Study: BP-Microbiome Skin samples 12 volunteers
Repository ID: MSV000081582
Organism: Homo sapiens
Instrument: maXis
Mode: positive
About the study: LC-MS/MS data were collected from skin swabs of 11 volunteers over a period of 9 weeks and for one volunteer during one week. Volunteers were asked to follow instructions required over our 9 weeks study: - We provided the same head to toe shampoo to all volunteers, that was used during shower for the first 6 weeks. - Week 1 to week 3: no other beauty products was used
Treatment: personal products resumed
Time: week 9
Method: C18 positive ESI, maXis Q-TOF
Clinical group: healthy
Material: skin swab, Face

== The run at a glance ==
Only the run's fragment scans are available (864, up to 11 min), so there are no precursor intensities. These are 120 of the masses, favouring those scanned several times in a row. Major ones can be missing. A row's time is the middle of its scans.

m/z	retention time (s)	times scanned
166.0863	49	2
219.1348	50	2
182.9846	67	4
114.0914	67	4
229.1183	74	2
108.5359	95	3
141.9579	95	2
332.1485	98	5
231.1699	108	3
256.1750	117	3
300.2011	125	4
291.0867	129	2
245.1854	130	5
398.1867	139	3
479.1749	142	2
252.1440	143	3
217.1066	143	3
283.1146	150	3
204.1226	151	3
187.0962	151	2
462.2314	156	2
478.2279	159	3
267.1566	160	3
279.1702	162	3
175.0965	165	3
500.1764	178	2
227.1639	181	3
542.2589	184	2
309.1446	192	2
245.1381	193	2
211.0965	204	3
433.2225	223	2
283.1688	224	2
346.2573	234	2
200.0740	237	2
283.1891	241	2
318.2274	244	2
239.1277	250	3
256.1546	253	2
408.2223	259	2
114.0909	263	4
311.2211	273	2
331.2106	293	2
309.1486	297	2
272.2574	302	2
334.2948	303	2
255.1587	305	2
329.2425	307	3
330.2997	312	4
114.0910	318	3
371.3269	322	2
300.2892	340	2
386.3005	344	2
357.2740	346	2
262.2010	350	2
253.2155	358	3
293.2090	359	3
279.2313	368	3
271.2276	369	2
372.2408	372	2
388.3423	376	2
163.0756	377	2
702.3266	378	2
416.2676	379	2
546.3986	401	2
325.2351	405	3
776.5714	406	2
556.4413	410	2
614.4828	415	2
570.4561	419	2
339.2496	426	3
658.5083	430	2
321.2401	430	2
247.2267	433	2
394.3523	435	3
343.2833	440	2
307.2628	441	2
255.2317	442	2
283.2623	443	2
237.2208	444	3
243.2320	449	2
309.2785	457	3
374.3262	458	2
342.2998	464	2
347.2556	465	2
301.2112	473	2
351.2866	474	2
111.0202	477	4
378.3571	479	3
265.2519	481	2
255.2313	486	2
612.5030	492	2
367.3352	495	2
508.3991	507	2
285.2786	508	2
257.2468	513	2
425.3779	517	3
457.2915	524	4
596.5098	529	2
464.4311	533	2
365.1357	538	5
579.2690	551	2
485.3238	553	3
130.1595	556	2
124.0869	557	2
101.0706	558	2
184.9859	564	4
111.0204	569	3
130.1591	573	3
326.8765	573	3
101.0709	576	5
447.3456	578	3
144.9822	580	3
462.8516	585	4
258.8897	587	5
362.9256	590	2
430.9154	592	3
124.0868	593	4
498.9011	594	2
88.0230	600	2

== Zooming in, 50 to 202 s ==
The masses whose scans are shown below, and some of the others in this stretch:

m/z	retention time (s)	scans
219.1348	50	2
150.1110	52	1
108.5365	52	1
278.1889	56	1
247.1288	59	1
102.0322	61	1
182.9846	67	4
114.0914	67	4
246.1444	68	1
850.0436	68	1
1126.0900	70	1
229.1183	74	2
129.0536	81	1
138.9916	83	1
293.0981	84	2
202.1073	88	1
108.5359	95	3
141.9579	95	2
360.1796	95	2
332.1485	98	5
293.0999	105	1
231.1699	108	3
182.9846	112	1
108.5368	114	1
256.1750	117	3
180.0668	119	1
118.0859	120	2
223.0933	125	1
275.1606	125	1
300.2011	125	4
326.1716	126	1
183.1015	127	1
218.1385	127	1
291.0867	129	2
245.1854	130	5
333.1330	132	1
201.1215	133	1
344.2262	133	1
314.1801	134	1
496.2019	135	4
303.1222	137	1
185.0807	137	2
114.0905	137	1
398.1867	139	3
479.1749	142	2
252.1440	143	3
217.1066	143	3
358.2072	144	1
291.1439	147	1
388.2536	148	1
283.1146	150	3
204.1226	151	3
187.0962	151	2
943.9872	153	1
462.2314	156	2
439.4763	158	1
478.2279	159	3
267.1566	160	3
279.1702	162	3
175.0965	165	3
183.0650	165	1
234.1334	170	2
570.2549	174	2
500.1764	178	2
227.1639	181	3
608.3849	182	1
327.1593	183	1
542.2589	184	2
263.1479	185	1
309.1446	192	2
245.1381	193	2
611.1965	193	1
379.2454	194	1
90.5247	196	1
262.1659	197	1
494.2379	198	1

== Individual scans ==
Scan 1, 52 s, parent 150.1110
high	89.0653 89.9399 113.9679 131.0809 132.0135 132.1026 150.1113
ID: Best ion formula, uncertain: C6H16NO3+. Another ion of the same compound would help confirm this.

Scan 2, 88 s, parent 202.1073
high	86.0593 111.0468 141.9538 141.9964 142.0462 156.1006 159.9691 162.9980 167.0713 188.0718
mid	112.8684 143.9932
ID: Mass differences fit CH2O2 to 156.1006. Fragments with one fitting formula: 86.0593 C4H8NO+. No confident formula. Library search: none.

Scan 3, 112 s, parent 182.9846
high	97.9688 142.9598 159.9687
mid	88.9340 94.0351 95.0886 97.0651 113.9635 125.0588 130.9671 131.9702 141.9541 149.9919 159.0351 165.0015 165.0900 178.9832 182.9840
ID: Likely inorganic or metal-containing ion. A better scan would help confirm this. Estimated probability 0.76.

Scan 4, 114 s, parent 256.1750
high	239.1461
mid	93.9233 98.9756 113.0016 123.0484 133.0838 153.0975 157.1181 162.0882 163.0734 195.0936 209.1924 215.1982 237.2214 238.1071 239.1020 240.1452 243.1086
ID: Composition C10H26NO6+; not identified further. A better scan would help confirm this. Much of the strong signal is not assigned to this ion.

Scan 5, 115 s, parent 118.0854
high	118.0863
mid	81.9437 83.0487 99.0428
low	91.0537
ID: Best ion formula, uncertain: C5H12NO2+. A better scan would help confirm this.

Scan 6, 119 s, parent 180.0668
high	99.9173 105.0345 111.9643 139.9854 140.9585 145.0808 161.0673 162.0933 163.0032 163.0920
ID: Composition C9H10NO3+; not identified further. A better scan would help confirm this. Much of the strong signal is not assigned to this ion.

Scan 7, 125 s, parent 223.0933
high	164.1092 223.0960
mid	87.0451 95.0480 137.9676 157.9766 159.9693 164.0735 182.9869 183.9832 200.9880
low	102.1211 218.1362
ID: Best ion formula, uncertain: C10H16NaO4+. Another ion of the same compound would help confirm this.

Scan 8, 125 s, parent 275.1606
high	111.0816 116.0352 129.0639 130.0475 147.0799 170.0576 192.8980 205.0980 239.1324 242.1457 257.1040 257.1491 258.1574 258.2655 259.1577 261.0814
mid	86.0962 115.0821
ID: Mass differences fit H2O to 257.1491. Fragments with one fitting formula: 111.0816 C7H11O+, 86.0962 C5H12N+. Commonly read as 86.0962 (leucine or isoleucine immonium), though other structures fit. No confident formula. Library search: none.

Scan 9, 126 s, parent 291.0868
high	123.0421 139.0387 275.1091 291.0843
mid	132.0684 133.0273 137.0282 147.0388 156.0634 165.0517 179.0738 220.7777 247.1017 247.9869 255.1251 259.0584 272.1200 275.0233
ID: Best ion formula, uncertain: C15H15O6+. Much of the strong signal is not assigned to this ion.

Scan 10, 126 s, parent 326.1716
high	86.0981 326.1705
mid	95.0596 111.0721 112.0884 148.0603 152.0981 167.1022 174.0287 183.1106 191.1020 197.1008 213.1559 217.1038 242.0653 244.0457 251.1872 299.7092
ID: Best ion formula, uncertain: C15H24N3O5+. A better scan would help confirm this.

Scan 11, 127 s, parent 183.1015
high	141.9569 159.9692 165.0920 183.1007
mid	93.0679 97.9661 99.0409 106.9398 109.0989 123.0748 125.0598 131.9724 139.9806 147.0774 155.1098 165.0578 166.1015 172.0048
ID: Best ion formula, uncertain: C10H15O3+. Much of the strong signal is not assigned to this ion.

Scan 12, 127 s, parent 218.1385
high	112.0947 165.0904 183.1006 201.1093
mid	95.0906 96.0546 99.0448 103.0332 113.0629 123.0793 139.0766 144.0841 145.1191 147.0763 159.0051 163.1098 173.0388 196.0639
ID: Composition C10H20NO4+; not identified further. Much of the strong signal is not assigned to this ion.

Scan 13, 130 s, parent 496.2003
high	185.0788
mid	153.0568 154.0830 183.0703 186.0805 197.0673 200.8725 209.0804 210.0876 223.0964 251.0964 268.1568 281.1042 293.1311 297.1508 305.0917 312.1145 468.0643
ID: Best ion formula, uncertain: C20H34NO13+. A better scan would help confirm this.

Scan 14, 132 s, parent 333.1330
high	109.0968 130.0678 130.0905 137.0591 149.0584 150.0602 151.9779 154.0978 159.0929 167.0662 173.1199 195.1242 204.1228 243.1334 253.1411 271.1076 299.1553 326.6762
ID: No confident formula. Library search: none.

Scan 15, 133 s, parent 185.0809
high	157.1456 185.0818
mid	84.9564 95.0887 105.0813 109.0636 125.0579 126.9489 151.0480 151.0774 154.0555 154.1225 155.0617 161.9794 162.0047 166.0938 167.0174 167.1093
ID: Best ion formula, uncertain: C9H13O4+. A better scan would help confirm this. Much of the strong signal is not assigned to this ion.

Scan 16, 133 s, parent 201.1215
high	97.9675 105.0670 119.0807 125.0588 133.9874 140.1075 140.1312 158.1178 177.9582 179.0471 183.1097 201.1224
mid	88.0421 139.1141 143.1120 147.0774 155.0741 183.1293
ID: Composition C9H17N2O3+; not identified further. A better scan would help confirm this.

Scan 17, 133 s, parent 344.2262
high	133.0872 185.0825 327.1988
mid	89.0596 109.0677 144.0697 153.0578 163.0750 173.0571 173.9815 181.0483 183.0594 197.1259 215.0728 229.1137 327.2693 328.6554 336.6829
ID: Composition C14H34NO8+; not identified further. A better scan would help confirm this. Much of the strong signal is not assigned to this ion.

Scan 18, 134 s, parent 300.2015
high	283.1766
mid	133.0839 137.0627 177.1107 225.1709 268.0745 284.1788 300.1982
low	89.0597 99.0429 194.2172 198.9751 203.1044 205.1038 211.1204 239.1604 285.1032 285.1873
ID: Best ion formula, uncertain: C12H30NO7+. Another ion of the same compound would help confirm this. Estimated probability 0.79.
Peaks:
m/z 89.0597 C4H9O2+
m/z 99.0429 C5H7O2+
m/z 283.1766 C12H27O7+ (loss of NH3)
m/z 300.1982 C12H30NO7+ precursor

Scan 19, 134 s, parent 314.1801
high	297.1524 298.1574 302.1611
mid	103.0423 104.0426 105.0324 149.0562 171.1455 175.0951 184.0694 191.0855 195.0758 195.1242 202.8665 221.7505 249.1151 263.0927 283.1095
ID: Mass differences fit NH3 to 297.1524. No confident formula. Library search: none.

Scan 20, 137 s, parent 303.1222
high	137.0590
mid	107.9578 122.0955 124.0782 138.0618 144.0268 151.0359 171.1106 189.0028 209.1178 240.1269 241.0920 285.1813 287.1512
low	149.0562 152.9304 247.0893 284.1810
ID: Best ion formula, uncertain: C17H19O5+. Estimated probability 0.79.
Peaks:
m/z 137.0590 C8H9O2+

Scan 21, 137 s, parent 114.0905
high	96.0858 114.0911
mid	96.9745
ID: Best ion formula, uncertain: C6H12NO+. A better scan would help confirm this.

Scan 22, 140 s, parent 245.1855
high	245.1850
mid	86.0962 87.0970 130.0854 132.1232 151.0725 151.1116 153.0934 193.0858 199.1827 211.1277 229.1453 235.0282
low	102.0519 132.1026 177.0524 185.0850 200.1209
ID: Best ion formula, uncertain: C12H25N2O3+.

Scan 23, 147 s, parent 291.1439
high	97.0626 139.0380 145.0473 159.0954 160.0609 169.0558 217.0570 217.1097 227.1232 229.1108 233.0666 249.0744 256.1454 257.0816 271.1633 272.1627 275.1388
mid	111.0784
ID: No confident formula. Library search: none.

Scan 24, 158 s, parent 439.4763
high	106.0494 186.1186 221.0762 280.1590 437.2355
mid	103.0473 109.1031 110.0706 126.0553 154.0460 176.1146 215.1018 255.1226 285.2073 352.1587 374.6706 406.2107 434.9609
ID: Fragments with one fitting formula: 106.0494 C3H8NO3+. No confident formula. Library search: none.

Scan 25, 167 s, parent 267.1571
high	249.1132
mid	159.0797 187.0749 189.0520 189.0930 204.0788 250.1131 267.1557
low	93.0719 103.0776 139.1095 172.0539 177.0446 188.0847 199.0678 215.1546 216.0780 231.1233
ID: Best ion formula, uncertain: C15H23O4+. A better scan would help confirm this. Much of the strong signal is not assigned to this ion.

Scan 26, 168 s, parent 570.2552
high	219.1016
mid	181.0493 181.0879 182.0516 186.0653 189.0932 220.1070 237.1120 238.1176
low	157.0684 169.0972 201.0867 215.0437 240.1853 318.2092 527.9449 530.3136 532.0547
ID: Ion C27H40NO12+, likely [M+NH4]+ of C27H36O12; structure open. Estimated probability 0.86.
Peaks:
m/z 181.0493 C9H9O4+
m/z 219.1016 C13H15O3+
m/z 237.1120 C13H17O4+

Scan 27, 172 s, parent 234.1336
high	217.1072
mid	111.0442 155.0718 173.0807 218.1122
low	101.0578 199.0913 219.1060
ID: Tentatively Lactone G (AA-DEG), O=C1CCCCC(=O)OCCOCCO1 (C10H16O5, [M+NH4]+). A better scan would help confirm this. Estimated probability 0.60.
Candidates for C10H16O5 [M+NH4]+, with the chance of each:
Lactone G (AA-DEG), O=C1CCCCC(=O)OCCOCCO1, p=60%
6-(2-ethenoxyethoxy)-6-oxohexanoic acid, C=COCCOC(=O)CCCCC(=O)O, p=3%
not listed, p=37%
Peaks:
m/z 111.0442 C6H7O2+
m/z 173.0807 C8H13O4+ (loss of C2H7NO)
m/z 217.1072 C10H17O5+ (loss of NH3)

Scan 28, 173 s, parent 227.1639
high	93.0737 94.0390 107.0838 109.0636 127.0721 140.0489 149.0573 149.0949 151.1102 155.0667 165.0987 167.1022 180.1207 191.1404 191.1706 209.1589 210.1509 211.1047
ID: Best ion formula, uncertain: C13H23O3+. Much of the strong signal is not assigned to this ion.

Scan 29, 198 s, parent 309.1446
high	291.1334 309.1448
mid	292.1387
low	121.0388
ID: Ion C15H21N2O5+, likely [M+H]+ of C15H20N2O5; structure open. Estimated probability 0.77.
Peaks:
m/z 121.0388 C6H5N2O+
m/z 291.1334 C15H19N2O4+ (loss of H2O)
m/z 309.1448 C15H21N2O5+ precursor

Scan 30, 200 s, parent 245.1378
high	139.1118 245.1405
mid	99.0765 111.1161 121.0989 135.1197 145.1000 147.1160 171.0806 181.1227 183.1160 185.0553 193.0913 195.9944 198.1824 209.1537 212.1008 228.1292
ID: Best ion formula, uncertain: C12H21O5+. A better scan would help confirm this.

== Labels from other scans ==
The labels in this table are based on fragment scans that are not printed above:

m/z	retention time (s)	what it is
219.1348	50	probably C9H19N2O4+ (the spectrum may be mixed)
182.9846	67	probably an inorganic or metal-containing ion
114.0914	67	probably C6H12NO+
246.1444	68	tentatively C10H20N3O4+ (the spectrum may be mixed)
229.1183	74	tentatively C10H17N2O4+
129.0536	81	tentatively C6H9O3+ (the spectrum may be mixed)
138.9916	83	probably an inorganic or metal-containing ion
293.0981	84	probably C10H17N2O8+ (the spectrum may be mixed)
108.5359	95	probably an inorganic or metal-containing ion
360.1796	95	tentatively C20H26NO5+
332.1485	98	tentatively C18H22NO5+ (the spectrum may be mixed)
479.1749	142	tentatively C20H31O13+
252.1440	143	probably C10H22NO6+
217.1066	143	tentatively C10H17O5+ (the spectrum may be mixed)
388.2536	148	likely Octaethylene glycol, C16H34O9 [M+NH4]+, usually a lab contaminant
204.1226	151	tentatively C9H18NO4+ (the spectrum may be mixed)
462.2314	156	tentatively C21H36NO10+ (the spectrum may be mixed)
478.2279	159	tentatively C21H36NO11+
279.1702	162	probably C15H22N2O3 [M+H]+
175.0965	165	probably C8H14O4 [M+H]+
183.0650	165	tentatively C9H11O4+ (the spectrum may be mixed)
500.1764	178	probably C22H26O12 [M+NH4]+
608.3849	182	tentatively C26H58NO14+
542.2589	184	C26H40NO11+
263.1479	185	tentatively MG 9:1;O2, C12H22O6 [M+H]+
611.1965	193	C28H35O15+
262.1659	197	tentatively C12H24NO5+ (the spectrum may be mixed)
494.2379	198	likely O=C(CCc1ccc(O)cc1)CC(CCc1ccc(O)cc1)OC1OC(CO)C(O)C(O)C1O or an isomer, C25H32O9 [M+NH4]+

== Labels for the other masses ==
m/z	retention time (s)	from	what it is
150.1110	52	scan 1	tentatively C6H16NO3+
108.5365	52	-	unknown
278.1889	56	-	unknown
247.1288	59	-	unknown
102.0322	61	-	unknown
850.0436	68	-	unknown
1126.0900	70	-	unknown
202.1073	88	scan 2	unknown
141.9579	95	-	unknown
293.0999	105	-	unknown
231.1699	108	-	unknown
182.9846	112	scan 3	probably an inorganic or metal-containing ion
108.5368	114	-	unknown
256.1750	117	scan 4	probably C10H26NO6+ (the spectrum may be mixed), in a PEG-type series, so probably a contaminant
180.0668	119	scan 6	probably C9H10NO3+ (the spectrum may be mixed)
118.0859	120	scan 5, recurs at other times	tentatively C5H12NO2+ (perhaps background, or a peak's tail)
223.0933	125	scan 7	tentatively C10H16NaO4+
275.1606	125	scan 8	unknown
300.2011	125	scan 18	tentatively C12H30NO7+, in a PEG-type series, so probably a contaminant
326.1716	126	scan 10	tentatively C15H24N3O5+
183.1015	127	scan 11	tentatively C10H15O3+ (the spectrum may be mixed)
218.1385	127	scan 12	probably C10H20NO4+ (the spectrum may be mixed)
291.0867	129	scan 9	tentatively C15H15O6+ (the spectrum may be mixed)
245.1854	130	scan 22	tentatively C12H25N2O3+
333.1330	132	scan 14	unknown
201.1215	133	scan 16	probably C9H17N2O3+
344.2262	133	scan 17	probably C14H34NO8+ (the spectrum may be mixed), in a PEG-type series, so probably a contaminant
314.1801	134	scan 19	unknown
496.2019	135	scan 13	tentatively C20H34NO13+
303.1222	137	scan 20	tentatively C17H19O5+
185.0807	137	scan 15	tentatively C9H13O4+ (the spectrum may be mixed)
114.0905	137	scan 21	tentatively C6H12NO+
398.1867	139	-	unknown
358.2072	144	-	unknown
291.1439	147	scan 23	unknown
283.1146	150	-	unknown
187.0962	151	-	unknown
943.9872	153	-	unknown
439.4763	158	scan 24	unknown
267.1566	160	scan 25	tentatively C15H23O4+ (the spectrum may be mixed)
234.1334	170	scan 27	tentatively Lactone G (AA-DEG), C10H16O5 [M+NH4]+, usually a lab contaminant
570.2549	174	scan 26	probably C27H36O12 [M+NH4]+
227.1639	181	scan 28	tentatively C13H23O3+ (the spectrum may be mixed)
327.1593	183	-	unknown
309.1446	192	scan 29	probably C15H20N2O5 [M+H]+
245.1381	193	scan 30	tentatively C12H21O5+
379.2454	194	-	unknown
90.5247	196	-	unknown